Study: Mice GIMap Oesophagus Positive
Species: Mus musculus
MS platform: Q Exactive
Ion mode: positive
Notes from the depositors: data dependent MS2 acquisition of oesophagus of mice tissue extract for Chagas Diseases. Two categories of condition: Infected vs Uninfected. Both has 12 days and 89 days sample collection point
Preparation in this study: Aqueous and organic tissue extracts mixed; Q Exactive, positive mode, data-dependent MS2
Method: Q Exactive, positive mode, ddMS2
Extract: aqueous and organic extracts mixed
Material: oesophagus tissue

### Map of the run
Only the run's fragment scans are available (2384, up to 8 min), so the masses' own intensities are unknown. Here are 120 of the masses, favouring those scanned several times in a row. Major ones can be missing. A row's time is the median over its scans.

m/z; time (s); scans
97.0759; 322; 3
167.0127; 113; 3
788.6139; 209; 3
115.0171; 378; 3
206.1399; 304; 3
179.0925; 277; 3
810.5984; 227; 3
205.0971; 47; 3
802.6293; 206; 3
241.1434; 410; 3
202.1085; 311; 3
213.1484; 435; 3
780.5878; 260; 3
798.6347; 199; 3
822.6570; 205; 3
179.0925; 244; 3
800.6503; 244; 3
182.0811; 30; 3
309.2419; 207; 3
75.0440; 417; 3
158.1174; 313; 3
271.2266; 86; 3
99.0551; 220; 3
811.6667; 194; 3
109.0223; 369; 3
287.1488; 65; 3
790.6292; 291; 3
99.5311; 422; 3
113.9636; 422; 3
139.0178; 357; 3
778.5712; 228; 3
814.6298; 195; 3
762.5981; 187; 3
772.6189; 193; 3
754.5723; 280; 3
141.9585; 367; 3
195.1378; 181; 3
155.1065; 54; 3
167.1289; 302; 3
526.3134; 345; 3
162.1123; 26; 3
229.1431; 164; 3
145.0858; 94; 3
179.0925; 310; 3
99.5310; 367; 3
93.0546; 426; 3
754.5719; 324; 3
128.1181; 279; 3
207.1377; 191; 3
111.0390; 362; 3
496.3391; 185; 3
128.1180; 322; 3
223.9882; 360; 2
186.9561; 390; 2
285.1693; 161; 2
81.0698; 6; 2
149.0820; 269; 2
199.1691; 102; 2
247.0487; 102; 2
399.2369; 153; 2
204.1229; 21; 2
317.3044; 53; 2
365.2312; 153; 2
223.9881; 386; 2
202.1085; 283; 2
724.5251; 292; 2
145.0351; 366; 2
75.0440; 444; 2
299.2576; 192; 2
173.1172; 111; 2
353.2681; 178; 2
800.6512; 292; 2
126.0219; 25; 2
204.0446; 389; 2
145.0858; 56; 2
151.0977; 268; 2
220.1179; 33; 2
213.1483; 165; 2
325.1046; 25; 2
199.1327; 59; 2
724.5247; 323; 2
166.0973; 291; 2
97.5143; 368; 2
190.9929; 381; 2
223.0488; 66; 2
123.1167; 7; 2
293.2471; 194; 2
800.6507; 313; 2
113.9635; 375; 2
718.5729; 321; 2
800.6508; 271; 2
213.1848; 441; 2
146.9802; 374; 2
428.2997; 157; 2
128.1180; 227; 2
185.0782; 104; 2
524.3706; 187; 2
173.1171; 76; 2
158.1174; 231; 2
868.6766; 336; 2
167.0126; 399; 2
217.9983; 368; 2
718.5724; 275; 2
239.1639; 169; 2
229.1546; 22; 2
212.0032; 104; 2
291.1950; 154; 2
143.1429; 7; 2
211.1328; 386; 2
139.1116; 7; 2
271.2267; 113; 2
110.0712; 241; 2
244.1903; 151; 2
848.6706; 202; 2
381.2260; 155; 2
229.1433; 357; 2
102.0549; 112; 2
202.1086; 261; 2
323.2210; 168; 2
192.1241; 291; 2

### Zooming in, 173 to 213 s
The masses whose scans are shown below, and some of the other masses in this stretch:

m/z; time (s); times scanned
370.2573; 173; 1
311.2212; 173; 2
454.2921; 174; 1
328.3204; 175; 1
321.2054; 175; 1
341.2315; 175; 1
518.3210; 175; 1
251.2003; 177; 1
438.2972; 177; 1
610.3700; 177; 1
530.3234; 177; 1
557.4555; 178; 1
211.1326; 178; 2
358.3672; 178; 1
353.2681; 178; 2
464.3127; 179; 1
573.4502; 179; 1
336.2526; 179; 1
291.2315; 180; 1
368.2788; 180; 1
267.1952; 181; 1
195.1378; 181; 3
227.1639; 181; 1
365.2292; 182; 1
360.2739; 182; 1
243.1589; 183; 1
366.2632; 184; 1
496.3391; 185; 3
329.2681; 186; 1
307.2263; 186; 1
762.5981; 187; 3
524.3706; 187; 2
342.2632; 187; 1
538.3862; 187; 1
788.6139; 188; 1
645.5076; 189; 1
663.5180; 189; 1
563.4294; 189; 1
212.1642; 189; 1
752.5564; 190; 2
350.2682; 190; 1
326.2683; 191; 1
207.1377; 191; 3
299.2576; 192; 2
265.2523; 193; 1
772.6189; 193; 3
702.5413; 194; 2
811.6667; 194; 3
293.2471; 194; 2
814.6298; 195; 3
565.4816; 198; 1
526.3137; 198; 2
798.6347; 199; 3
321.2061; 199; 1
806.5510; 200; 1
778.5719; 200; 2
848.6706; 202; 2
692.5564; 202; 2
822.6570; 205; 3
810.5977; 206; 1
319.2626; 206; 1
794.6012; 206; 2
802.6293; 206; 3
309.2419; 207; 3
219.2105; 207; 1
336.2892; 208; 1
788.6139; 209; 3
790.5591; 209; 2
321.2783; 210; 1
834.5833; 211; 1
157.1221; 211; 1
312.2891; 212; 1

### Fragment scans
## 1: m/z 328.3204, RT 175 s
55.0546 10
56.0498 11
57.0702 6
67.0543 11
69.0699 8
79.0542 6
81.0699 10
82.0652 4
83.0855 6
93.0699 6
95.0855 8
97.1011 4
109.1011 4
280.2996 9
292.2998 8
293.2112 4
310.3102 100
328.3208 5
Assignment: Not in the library, but it fragments like SPB 17:1;O2 offset by +42.0470 = +C3H6. Formula C20H41NO2, [M+H]+. Suggests C3H6 more (longer chain). The link is tentative.
Fragment ions:
- m/z 328.3208 C20H42NO2+ (precursor)
- m/z 310.3102 C20H40NO+ (H2O lost)
- m/z 292.2998 C20H38N+ (2 H2O lost)
- m/z 280.2996 C19H38N+ (CH4O2 lost)
- m/z 109.1011 C8H13+
- m/z 97.1011 C7H13+
- m/z 95.0855 C7H11+
- m/z 93.0699 C7H9+
- m/z 83.0855 C6H11+
- m/z 82.0652 C5H8N+
- m/z 81.0699 C6H9+
- m/z 79.0542 C6H7+
- m/z 69.0699 C5H9+
- m/z 67.0543 C5H7+
- m/z 57.0702 C4H9+
- m/z 56.0498 C3H6N+
- m/z 55.0546 C4H7+

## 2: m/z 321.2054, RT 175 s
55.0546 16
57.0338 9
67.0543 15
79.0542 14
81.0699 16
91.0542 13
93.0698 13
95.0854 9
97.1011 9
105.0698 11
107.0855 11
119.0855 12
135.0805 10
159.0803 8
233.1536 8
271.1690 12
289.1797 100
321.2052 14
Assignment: Composition C19H29O4+; not identified further. Confidence 1.00.
Fragment ions:
- m/z 321.2052 C19H29O4+ (precursor)
- m/z 289.1797 C18H25O3+ (CH4O lost)
- m/z 271.1690 C18H23O2+
- m/z 233.1536 C15H21O2+ (C4H8O2 lost)
- m/z 159.0803 C11H11O+
- m/z 135.0805 C9H11O+
- m/z 119.0855 C9H11+
- m/z 107.0855 C8H11+
- m/z 105.0698 C8H9+
- m/z 97.1011 C7H13+
- m/z 95.0854 C7H11+
- m/z 93.0698 C7H9+
- m/z 91.0542 C7H7+
- m/z 81.0699 C6H9+
- m/z 79.0542 C6H7+
- m/z 67.0543 C5H7+
- m/z 57.0338 C3H5O+
- m/z 55.0546 C4H7+

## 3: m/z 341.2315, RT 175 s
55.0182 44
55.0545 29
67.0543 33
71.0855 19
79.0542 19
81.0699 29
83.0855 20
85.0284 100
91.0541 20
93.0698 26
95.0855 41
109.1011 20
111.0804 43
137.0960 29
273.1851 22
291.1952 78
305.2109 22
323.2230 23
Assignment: Ion C19H33O5+, likely [M+H]+ of C19H32O5; structure open. Confidence 0.91.
Fragment ions:
- m/z 305.2109 C19H29O3+ (2 H2O lost)
- m/z 291.1952 C18H27O3+
- m/z 273.1851 C18H25O2+
- m/z 137.0960 C9H13O+
- m/z 111.0804 C7H11O+
- m/z 109.1011 C8H13+
- m/z 95.0855 C7H11+
- m/z 93.0698 C7H9+
- m/z 91.0541 C7H7+
- m/z 85.0284 C4H5O2+
- m/z 83.0855 C6H11+
- m/z 81.0699 C6H9+
- m/z 79.0542 C6H7+
- m/z 71.0855 C5H11+
- m/z 67.0543 C5H7+
- m/z 55.0545 C4H7+
- m/z 55.0182 C3H3O+

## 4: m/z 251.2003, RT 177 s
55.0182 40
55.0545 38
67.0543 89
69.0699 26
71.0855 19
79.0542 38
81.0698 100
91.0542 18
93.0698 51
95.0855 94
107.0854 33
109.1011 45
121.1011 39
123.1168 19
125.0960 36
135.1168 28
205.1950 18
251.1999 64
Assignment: Composition C16H27O2+; not identified further. Confidence 1.00. Likely class: Fatty Acyls.
Fragment ions:
- m/z 251.1999 C16H27O2+ (precursor)
- m/z 205.1950 C15H25+ (CH2O2 lost)
- m/z 135.1168 C10H15+
- m/z 125.0960 C8H13O+
- m/z 123.1168 C9H15+
- m/z 109.1011 C8H13+
- m/z 107.0854 C8H11+
- m/z 95.0855 C7H11+
- m/z 93.0698 C7H9+
- m/z 91.0542 C7H7+
- m/z 81.0698 C6H9+
- m/z 79.0542 C6H7+
- m/z 71.0855 C5H11+
- m/z 69.0699 C5H9+
- m/z 67.0543 C5H7+
- m/z 55.0545 C4H7+
- m/z 55.0182 C3H3O+

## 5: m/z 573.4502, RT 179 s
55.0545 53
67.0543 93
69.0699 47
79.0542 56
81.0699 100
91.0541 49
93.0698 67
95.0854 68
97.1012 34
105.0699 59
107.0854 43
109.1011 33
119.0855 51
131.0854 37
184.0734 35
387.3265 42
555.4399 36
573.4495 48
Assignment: Precursor ion composition C36H61O5+; no structure assigned.
Fragment ions:
- m/z 573.4495 C36H61O5+ (precursor)
- m/z 555.4399 C36H59O4+ (H2O lost)
- m/z 387.3265 C26H43O2+
- m/z 131.0854 C10H11+
- m/z 119.0855 C9H11+
- m/z 109.1011 C8H13+
- m/z 107.0854 C8H11+
- m/z 105.0699 C8H9+
- m/z 97.1012 C7H13+
- m/z 95.0854 C7H11+
- m/z 93.0698 C7H9+
- m/z 91.0541 C7H7+
- m/z 81.0699 C6H9+
- m/z 79.0542 C6H7+
- m/z 69.0699 C5H9+
- m/z 67.0543 C5H7+
- m/z 55.0545 C4H7+

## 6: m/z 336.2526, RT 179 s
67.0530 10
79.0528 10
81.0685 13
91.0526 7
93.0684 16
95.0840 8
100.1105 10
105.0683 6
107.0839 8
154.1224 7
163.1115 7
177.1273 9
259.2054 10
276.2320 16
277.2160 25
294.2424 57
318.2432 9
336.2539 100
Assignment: Composition C20H34NO3+; not identified further. Another ion of the same compound would help confirm this. Confidence 0.98.
Fragment ions:
- m/z 336.2539 C20H34NO3+ (precursor)
- m/z 318.2432 C20H32NO2+ (H2O lost)
- m/z 294.2424 C18H32NO2+ (C2H2O lost)
- m/z 277.2160 C18H29O2+ (C2H5NO lost)
- m/z 276.2320 C18H30NO+ (C2H4O2 lost)
- m/z 259.2054 C18H27O+ (C2H7NO2 lost)
- m/z 177.1273 C12H17O+
- m/z 163.1115 C11H15O+
- m/z 154.1224 C9H16NO+

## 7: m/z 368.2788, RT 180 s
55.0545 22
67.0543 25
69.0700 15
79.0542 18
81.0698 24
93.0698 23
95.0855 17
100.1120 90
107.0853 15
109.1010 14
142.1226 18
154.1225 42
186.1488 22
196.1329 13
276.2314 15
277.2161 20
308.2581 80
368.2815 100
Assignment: Composition C21H38NO4+; not identified further. Confidence 0.98.
Fragment ions:
- m/z 368.2815 C21H38NO4+ (precursor)
- m/z 308.2581 C19H34NO2+ (C2H4O2 lost)
- m/z 277.2161 C18H29O2+ (C3H9NO2 lost)
- m/z 276.2314 C18H30NO+ (C3H8O3 lost)
- m/z 196.1329 C11H18NO2+
- m/z 186.1488 C10H20NO2+
- m/z 154.1225 C9H16NO+
- m/z 142.1226 C8H16NO+
- m/z 109.1010 C8H13+
- m/z 107.0853 C8H11+
- m/z 100.1120 C6H14N+
- m/z 95.0855 C7H11+
- m/z 93.0698 C7H9+
- m/z 81.0698 C6H9+
- m/z 79.0542 C6H7+
- m/z 69.0700 C5H9+
- m/z 67.0543 C5H7+
- m/z 55.0545 C4H7+

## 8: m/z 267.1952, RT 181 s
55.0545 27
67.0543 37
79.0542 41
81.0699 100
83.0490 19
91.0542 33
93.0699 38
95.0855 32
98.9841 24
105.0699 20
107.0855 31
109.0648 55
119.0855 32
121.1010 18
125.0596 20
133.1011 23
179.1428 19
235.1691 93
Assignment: Composition C16H27O3+; not identified further. Confidence 0.99.
Fragment ions:
- m/z 235.1691 C15H23O2+ (CH4O lost)
- m/z 179.1428 C12H19O+ (C4H8O2 lost)
- m/z 133.1011 C10H13+
- m/z 125.0596 C7H9O2+
- m/z 119.0855 C9H11+
- m/z 109.0648 C7H9O+
- m/z 107.0855 C8H11+
- m/z 105.0699 C8H9+
- m/z 95.0855 C7H11+
- m/z 93.0699 C7H9+
- m/z 91.0542 C7H7+
- m/z 83.0490 C5H7O+
- m/z 81.0699 C6H9+
- m/z 79.0542 C6H7+
- m/z 67.0543 C5H7+
- m/z 55.0545 C4H7+

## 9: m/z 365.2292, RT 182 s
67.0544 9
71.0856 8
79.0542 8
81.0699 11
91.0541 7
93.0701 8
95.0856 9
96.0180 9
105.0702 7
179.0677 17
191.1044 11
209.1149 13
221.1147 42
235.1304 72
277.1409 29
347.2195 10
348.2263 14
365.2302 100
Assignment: Ion C19H34NaO5+, likely [M+Na]+ of C19H34O5; structure open. Confidence 0.97.
Fragment ions:
- m/z 365.2302 C19H34NaO5+ (precursor)
- m/z 347.2195 C19H32NaO4+ (H2O lost)
- m/z 277.1409 C14H22NaO4+ (C5H12O lost)
- m/z 235.1304 C12H20NaO3+
- m/z 221.1147 C11H18NaO3+
- m/z 209.1149 C10H18NaO3+
- m/z 191.1044 C10H16NaO2+
- m/z 179.0677 C8H12NaO3+
- m/z 105.0702 C8H9+
- m/z 95.0856 C7H11+
- m/z 93.0701 C7H9+
- m/z 91.0541 C7H7+
- m/z 81.0699 C6H9+
- m/z 79.0542 C6H7+
- m/z 71.0856 C5H11+
- m/z 67.0544 C5H7+

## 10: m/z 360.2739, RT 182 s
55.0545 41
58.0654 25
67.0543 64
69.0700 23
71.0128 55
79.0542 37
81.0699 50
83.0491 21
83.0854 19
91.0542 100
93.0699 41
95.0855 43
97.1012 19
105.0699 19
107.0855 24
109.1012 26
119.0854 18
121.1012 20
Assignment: Elutes with scan 9, and together they fit one molecule, C19H34O5, as [M+Na]+ there and [M+NH4]+ here. So this ion is probably C19H38NO5+.
Fragment ions:
- m/z 119.0854 C9H11+
- m/z 109.1012 C8H13+
- m/z 107.0855 C8H11+
- m/z 105.0699 C8H9+
- m/z 97.1012 C7H13+
- m/z 95.0855 C7H11+
- m/z 93.0699 C7H9+
- m/z 91.0542 C7H7+
- m/z 83.0854 C6H11+
- m/z 83.0491 C5H7O+
- m/z 81.0699 C6H9+
- m/z 79.0542 C6H7+
- m/z 71.0128 C3H3O2+
- m/z 69.0700 C5H9+
- m/z 67.0543 C5H7+
- m/z 55.0545 C4H7+

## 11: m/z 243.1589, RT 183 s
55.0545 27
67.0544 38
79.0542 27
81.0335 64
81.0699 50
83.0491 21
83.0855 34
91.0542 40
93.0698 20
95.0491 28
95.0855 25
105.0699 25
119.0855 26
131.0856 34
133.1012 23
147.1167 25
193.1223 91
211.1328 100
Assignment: Ion C13H23O4+, likely [M+H]+ of C13H22O4; structure open. Confidence 0.92.
Fragment ions:
- m/z 211.1328 C12H19O3+ (CH4O lost)
- m/z 193.1223 C12H17O2+
- m/z 147.1167 C11H15+
- m/z 133.1012 C10H13+
- m/z 131.0856 C10H11+
- m/z 119.0855 C9H11+
- m/z 105.0699 C8H9+
- m/z 95.0855 C7H11+
- m/z 95.0491 C6H7O+
- m/z 93.0698 C7H9+
- m/z 91.0542 C7H7+
- m/z 83.0855 C6H11+
- m/z 83.0491 C5H7O+
- m/z 81.0699 C6H9+
- m/z 81.0335 C5H5O+
- m/z 79.0542 C6H7+
- m/z 67.0544 C5H7+
- m/z 55.0545 C4H7+

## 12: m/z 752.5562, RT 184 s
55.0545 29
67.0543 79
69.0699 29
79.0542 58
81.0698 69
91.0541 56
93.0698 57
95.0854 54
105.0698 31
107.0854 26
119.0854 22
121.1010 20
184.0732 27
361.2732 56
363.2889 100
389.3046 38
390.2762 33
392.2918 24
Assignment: Composition C43H79NO7P+; not identified further. Confidence 0.97. Likely class: Glycerophospholipids.
Fragment ions:
- m/z 392.2918 C20H43NO4P+
- m/z 390.2762 C20H41NO4P+
- m/z 389.3046 C25H41O3+
- m/z 363.2889 C23H39O3+
- m/z 361.2732 C23H37O3+
- m/z 184.0732 C5H15NO4P+
- m/z 119.0854 C9H11+
- m/z 107.0854 C8H11+
- m/z 105.0698 C8H9+
- m/z 95.0854 C7H11+
- m/z 93.0698 C7H9+
- m/z 91.0541 C7H7+
- m/z 81.0698 C6H9+
- m/z 79.0542 C6H7+
- m/z 69.0699 C5H9+
- m/z 67.0543 C5H7+
- m/z 55.0545 C4H7+

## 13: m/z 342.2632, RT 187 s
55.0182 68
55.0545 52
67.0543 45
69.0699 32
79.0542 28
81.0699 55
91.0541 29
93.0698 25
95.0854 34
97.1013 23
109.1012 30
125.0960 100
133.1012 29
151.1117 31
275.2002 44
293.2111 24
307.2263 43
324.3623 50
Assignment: Composition C19H36NO4+; not identified further. Confidence 1.00.
Fragment ions:
- m/z 307.2263 C19H31O3+ (H2O + NH3 lost)
- m/z 293.2111 C18H29O3+
- m/z 275.2002 C18H27O2+
- m/z 151.1117 C10H15O+
- m/z 133.1012 C10H13+
- m/z 125.0960 C8H13O+
- m/z 109.1012 C8H13+
- m/z 97.1013 C7H13+
- m/z 95.0854 C7H11+
- m/z 93.0698 C7H9+
- m/z 91.0541 C7H7+
- m/z 81.0699 C6H9+
- m/z 79.0542 C6H7+
- m/z 69.0699 C5H9+
- m/z 67.0543 C5H7+
- m/z 55.0545 C4H7+
- m/z 55.0182 C3H3O+

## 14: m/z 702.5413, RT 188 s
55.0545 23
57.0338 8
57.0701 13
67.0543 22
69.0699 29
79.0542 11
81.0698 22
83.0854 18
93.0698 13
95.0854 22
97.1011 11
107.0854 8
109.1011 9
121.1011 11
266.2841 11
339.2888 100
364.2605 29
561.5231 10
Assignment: Composition C39H77NO7P+; not identified further. Confidence 0.99. Likely class: Glycerophospholipids.
Fragment ions:
- m/z 561.5231 C37H69O3+
- m/z 364.2605 C18H39NO4P+
- m/z 339.2888 C21H39O3+
- m/z 266.2841 C18H36N+
- m/z 109.1011 C8H13+
- m/z 107.0854 C8H11+
- m/z 97.1011 C7H13+
- m/z 95.0854 C7H11+
- m/z 93.0698 C7H9+
- m/z 83.0854 C6H11+
- m/z 81.0698 C6H9+
- m/z 79.0542 C6H7+
- m/z 69.0699 C5H9+
- m/z 67.0543 C5H7+
- m/z 57.0701 C4H9+
- m/z 57.0338 C3H5O+
- m/z 55.0545 C4H7+

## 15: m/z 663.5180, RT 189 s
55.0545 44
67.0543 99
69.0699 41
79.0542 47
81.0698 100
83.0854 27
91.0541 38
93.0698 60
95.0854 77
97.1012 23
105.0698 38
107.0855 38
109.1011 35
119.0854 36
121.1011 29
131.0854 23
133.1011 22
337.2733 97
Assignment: Best formula C40H70O7 as [M+H]+; not identified further.
Fragment ions:
- m/z 337.2733 C21H37O3+
- m/z 133.1011 C10H13+
- m/z 131.0854 C10H11+
- m/z 119.0854 C9H11+
- m/z 109.1011 C8H13+
- m/z 107.0855 C8H11+
- m/z 105.0698 C8H9+
- m/z 97.1012 C7H13+
- m/z 95.0854 C7H11+
- m/z 93.0698 C7H9+
- m/z 91.0541 C7H7+
- m/z 83.0854 C6H11+
- m/z 81.0698 C6H9+
- m/z 79.0542 C6H7+
- m/z 69.0699 C5H9+
- m/z 67.0543 C5H7+
- m/z 55.0545 C4H7+

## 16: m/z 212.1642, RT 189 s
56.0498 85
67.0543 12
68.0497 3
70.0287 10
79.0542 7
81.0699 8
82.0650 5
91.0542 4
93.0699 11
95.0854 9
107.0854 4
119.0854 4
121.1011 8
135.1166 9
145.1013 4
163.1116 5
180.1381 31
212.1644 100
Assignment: Composition C12H22NO2+; not identified further. Confidence 0.99.
Fragment ions:
- m/z 212.1644 C12H22NO2+ (precursor)
- m/z 180.1381 C11H18NO+ (CH4O lost)
- m/z 163.1116 C11H15O+
- m/z 145.1013 C11H13+
- m/z 135.1166 C10H15+ (C2H7NO2 lost)
- m/z 119.0854 C9H11+
- m/z 107.0854 C8H11+
- m/z 95.0854 C7H11+
- m/z 93.0699 C7H9+
- m/z 91.0542 C7H7+
- m/z 82.0650 C5H8N+
- m/z 81.0699 C6H9+
- m/z 79.0542 C6H7+
- m/z 70.0287 C3H4NO+
- m/z 68.0497 C4H6N+
- m/z 67.0543 C5H7+
- m/z 56.0498 C3H6N+

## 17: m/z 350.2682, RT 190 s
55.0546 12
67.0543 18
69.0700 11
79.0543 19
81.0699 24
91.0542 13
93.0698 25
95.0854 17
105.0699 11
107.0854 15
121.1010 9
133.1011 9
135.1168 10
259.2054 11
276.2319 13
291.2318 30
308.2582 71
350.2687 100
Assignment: Composition C21H36NO3+; not identified further. Confidence 1.00.
Fragment ions:
- m/z 350.2687 C21H36NO3+ (precursor)
- m/z 308.2582 C19H34NO2+ (C2H2O lost)
- m/z 291.2318 C19H31O2+ (C2H5NO lost)
- m/z 276.2319 C18H30NO+ (C3H6O2 lost)
- m/z 259.2054 C18H27O+ (C3H9NO2 lost)
- m/z 135.1168 C10H15+
- m/z 133.1011 C10H13+
- m/z 107.0854 C8H11+
- m/z 105.0699 C8H9+
- m/z 95.0854 C7H11+
- m/z 93.0698 C7H9+
- m/z 91.0542 C7H7+
- m/z 81.0699 C6H9+
- m/z 79.0543 C6H7+
- m/z 69.0700 C5H9+
- m/z 67.0543 C5H7+
- m/z 55.0546 C4H7+

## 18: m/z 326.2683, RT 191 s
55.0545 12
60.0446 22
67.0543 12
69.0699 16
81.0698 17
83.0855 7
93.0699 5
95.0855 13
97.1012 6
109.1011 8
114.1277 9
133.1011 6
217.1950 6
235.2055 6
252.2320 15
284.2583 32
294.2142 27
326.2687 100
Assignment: Composition C19H36NO3+; not identified further. Confidence 0.98.
Fragment ions:
- m/z 326.2687 C19H36NO3+ (precursor)
- m/z 284.2583 C17H34NO2+ (C2H2O lost)
- m/z 252.2320 C16H30NO+ (C3H6O2 lost)
- m/z 235.2055 C16H27O+ (C3H9NO2 lost)
- m/z 217.1950 C16H25+
- m/z 133.1011 C10H13+
- m/z 114.1277 C7H16N+
- m/z 109.1011 C8H13+
- m/z 97.1012 C7H13+
- m/z 95.0855 C7H11+
- m/z 93.0699 C7H9+
- m/z 83.0855 C6H11+
- m/z 81.0698 C6H9+
- m/z 69.0699 C5H9+
- m/z 67.0543 C5H7+
- m/z 60.0446 C2H6NO+
- m/z 55.0545 C4H7+

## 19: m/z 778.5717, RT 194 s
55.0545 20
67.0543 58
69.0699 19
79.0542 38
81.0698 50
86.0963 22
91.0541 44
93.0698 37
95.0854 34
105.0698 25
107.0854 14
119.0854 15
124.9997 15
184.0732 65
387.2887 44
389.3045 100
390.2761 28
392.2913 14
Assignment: Composition C45H81NO7P+; not identified further. Confidence 1.00. Likely class: Glycerophospholipids.
Fragment ions:
- m/z 392.2913 C20H43NO4P+
- m/z 390.2761 C20H41NO4P+
- m/z 389.3045 C25H41O3+
- m/z 387.2887 C25H39O3+
- m/z 184.0732 C5H15NO4P+
- m/z 124.9997 C2H6O4P+
- m/z 119.0854 C9H11+
- m/z 107.0854 C8H11+
- m/z 105.0698 C8H9+
- m/z 95.0854 C7H11+
- m/z 93.0698 C7H9+
- m/z 91.0541 C7H7+
- m/z 86.0963 C5H12N+
- m/z 81.0698 C6H9+
- m/z 79.0542 C6H7+
- m/z 69.0699 C5H9+
- m/z 67.0543 C5H7+
- m/z 55.0545 C4H7+

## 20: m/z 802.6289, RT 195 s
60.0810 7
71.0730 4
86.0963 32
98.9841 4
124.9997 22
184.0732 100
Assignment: PC 37:1, C45H88NO8P, [M+H]+; phosphatidylcholine by its class-specific fragments. Sum composition; the individual chains are not resolved.
Fragment ions:
- m/z 184.0732 C5H15NO4P+
- m/z 124.9997 C2H6O4P+
- m/z 98.9841 H4O4P+
- m/z 86.0963 C5H12N+
- m/z 60.0810 C3H10N+

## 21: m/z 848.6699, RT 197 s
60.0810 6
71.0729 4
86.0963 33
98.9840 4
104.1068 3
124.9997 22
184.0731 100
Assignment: By mass alone: 86.0963 C5H12N+, 60.0810 C3H10N+. No formula scored well. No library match.

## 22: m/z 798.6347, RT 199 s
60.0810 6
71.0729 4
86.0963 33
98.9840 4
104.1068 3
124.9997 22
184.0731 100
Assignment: [M+H]+ of PC O-38:3, C46H88NO7P (rule-based lipid annotation). Sum composition; the individual chains are not resolved.
Fragment ions:
- m/z 184.0731 C5H15NO4P+
- m/z 124.9997 C2H6O4P+
- m/z 98.9840 H4O4P+
- m/z 86.0963 C5H12N+
- m/z 60.0810 C3H10N+

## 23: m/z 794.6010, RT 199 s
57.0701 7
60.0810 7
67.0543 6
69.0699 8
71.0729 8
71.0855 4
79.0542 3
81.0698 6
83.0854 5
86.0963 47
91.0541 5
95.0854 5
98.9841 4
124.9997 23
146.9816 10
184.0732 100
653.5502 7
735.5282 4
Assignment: Ion formula probably C44H86NNaO7P+. Confidence 0.86. Likely class: Glycerophospholipids. Another ion of the same compound would help confirm this.
Fragment ions:
- m/z 735.5282 C41H77NaO7P+ (C3H9N lost)
- m/z 653.5502 C43H73O4+
- m/z 146.9816 C2H5NaO4P+
- m/z 95.0854 C7H11+
- m/z 91.0541 C7H7+
- m/z 86.0963 C5H12N+
- m/z 83.0854 C6H11+
- m/z 81.0698 C6H9+
- m/z 69.0699 C5H9+
- m/z 67.0543 C5H7+
- m/z 60.0810 C3H10N+
- m/z 57.0701 C4H9+

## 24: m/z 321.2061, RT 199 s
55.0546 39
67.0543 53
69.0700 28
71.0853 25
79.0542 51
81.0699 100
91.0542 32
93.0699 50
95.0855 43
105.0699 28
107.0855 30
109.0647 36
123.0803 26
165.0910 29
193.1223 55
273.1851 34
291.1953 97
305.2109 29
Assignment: Level 3: related to FA 18:4, with +CO2 (+43.9898 Da). Likely C19H28O4, observed as [M+H]+. The formula is firmer than the structure.
Fragment ions:
- m/z 193.1223 C12H17O2+
- m/z 165.0910 C10H13O2+
- m/z 123.0803 C8H11O+
- m/z 109.0647 C7H9O+
- m/z 107.0855 C8H11+
- m/z 105.0699 C8H9+
- m/z 95.0855 C7H11+
- m/z 93.0699 C7H9+
- m/z 91.0542 C7H7+
- m/z 81.0699 C6H9+
- m/z 79.0542 C6H7+
- m/z 71.0853 C5H11+
- m/z 69.0700 C5H9+
- m/z 67.0543 C5H7+
- m/z 55.0546 C4H7+

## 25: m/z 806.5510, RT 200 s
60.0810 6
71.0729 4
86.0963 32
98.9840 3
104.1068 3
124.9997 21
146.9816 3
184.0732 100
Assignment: Composition C42H81NO11P+; not identified further. Confidence 0.96. Likely class: Glycerophospholipids.
Fragment ions:
- m/z 184.0732 C5H15NO4P+
- m/z 124.9997 C2H6O4P+
- m/z 86.0963 C5H12N+
- m/z 60.0810 C3H10N+

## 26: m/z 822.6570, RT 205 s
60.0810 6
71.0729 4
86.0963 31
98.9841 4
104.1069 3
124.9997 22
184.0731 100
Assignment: By mass alone: 86.0963 C5H12N+, 60.0810 C3H10N+. No formula scored well. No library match.

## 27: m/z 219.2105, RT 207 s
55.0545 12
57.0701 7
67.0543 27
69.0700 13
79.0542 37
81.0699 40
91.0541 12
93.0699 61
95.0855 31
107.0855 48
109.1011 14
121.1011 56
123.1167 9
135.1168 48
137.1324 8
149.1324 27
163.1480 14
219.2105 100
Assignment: Composition C16H27+; not identified further. Confidence 1.00.
Fragment ions:
- m/z 219.2105 C16H27+ (precursor)
- m/z 163.1480 C12H19+ (C4H8 lost)
- m/z 149.1324 C11H17+ (C5H10 lost)
- m/z 137.1324 C10H17+ (C6H10 lost)
- m/z 135.1168 C10H15+ (C6H12 lost)
- m/z 123.1167 C9H15+ (C7H12 lost)
- m/z 109.1011 C8H13+
- m/z 107.0855 C8H11+
- m/z 95.0855 C7H11+
- m/z 93.0699 C7H9+
- m/z 91.0541 C7H7+
- m/z 81.0699 C6H9+
- m/z 79.0542 C6H7+
- m/z 69.0700 C5H9+
- m/z 67.0543 C5H7+
- m/z 57.0701 C4H9+
- m/z 55.0545 C4H7+

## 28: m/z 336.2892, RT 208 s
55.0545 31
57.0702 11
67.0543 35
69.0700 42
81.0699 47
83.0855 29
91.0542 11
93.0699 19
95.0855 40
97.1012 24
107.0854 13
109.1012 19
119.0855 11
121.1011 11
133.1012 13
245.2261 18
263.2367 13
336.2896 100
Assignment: Composition C21H38NO2+; not identified further. Confidence 0.96.
Fragment ions:
- m/z 336.2896 C21H38NO2+ (precursor)
- m/z 263.2367 C18H31O+ (C3H7NO lost)
- m/z 245.2261 C18H29+ (C3H9NO2 lost)
- m/z 133.1012 C10H13+
- m/z 119.0855 C9H11+
- m/z 109.1012 C8H13+
- m/z 107.0854 C8H11+
- m/z 97.1012 C7H13+
- m/z 95.0855 C7H11+
- m/z 93.0699 C7H9+
- m/z 91.0542 C7H7+
- m/z 83.0855 C6H11+
- m/z 81.0699 C6H9+
- m/z 69.0700 C5H9+
- m/z 67.0543 C5H7+
- m/z 57.0702 C4H9+
- m/z 55.0545 C4H7+

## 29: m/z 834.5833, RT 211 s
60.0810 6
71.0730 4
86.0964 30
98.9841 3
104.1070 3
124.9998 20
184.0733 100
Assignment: Tentatively the lipid PC 36:2;O3 (C44H84NO11P, [M+H]+). Confidence 0.53.
Fragment ions:
- m/z 184.0733 C5H15NO4P+
- m/z 124.9998 C2H6O4P+
- m/z 86.0964 C5H12N+
- m/z 60.0810 C3H10N+

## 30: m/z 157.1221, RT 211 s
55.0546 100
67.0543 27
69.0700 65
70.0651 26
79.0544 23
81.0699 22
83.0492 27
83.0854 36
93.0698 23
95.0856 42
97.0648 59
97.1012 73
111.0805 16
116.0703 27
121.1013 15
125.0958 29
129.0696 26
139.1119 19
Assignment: Losses from the precursor: H2O to 139.1119, CH4O to 125.0958, C2H6O to 111.0805, C2H4O2 to 97.1012. By mass alone: 139.1119 C9H15O+, 125.0958 C8H13O+, 111.0805 C7H11O+, 97.1012 C7H13+, 97.0648 C6H9O+, 95.0856 C7H11+, 83.0854 C6H11+, 83.0492 C5H7O+, 81.0699 C6H9+, 69.0700 C5H9+, 67.0543 C5H7+, 55.0546 C4H7+. No formula scored well. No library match.

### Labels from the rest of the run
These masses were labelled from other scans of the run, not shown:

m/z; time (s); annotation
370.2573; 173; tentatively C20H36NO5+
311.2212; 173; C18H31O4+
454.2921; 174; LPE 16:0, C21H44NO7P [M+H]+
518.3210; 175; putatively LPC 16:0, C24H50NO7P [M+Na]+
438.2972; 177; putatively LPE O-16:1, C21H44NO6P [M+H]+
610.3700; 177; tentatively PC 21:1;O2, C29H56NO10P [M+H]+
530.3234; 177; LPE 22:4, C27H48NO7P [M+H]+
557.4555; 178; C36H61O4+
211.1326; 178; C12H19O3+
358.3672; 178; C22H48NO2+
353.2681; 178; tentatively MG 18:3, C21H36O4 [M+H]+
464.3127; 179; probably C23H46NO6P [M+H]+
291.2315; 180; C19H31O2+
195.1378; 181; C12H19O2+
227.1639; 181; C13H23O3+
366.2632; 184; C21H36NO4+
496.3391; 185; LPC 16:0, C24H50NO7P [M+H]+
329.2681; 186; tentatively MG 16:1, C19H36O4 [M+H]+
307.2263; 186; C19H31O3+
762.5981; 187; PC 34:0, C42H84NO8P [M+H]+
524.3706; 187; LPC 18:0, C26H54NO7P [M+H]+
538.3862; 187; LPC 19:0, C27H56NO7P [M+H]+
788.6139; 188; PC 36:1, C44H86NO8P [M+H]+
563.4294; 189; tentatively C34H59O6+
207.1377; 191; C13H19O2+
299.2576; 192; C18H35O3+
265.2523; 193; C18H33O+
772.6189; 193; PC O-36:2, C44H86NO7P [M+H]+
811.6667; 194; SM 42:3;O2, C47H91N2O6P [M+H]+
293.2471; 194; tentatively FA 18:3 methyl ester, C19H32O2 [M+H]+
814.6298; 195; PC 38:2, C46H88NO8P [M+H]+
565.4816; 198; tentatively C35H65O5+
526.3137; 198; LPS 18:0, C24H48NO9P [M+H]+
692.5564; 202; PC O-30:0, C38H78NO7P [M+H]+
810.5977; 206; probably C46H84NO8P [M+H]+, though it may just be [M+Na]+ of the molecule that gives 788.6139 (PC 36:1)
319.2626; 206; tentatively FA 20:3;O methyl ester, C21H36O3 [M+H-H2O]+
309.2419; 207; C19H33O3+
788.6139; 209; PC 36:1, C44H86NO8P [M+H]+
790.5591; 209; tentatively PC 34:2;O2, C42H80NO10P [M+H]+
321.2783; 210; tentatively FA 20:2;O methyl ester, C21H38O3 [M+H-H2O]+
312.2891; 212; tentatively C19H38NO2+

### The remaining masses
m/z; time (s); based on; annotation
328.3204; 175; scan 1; probably C20H41NO2 [M+H]+
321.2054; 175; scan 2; C19H29O4+
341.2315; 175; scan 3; probably C19H32O5 [M+H]+
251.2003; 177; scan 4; C16H27O2+
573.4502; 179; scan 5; C36H61O5+
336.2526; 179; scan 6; probably C20H34NO3+
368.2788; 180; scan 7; C21H38NO4+
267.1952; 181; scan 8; C16H27O3+
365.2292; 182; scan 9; probably C19H34O5 [M+Na]+
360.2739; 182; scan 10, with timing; probably [M+NH4]+ of the molecule that gives 365.2292 (C19H34O5)
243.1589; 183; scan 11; probably C13H22O4 [M+H]+
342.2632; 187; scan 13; C19H36NO4+
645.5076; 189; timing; probably [M+H-H2O]+ of the molecule that gives 663.5180 (C40H70O7)
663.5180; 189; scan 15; probably C40H70O7 [M+H]+
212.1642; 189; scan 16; C12H22NO2+
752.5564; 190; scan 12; C43H79NO7P+
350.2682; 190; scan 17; C21H36NO3+
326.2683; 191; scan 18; C19H36NO3+
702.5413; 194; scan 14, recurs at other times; C39H77NO7P+ (perhaps background, or a peak's tail)
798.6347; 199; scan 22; PC O-38:3, C46H88NO7P [M+H]+
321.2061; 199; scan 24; probably C19H28O4 [M+H]+
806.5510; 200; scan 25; C42H81NO11P+
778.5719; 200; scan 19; C45H81NO7P+
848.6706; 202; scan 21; not assigned
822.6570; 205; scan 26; not assigned
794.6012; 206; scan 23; tentatively C44H86NNaO7P+
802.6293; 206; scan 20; PC 37:1, C45H88NO8P [M+H]+
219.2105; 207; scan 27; C16H27+
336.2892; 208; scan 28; C21H38NO2+
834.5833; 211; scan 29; tentatively PC 36:2;O3, C44H84NO11P [M+H]+
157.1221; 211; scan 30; not assigned

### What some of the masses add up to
- At 182 s, 2 masses probably come from one molecule, C19H34O5: 365.2292 [M+Na]+ and 360.2739 [M+NH4]+.
- At 189 s, 2 masses probably come from one molecule, C40H70O7: 663.5180 [M+H]+ and 645.5076 [M+H-H2O]+.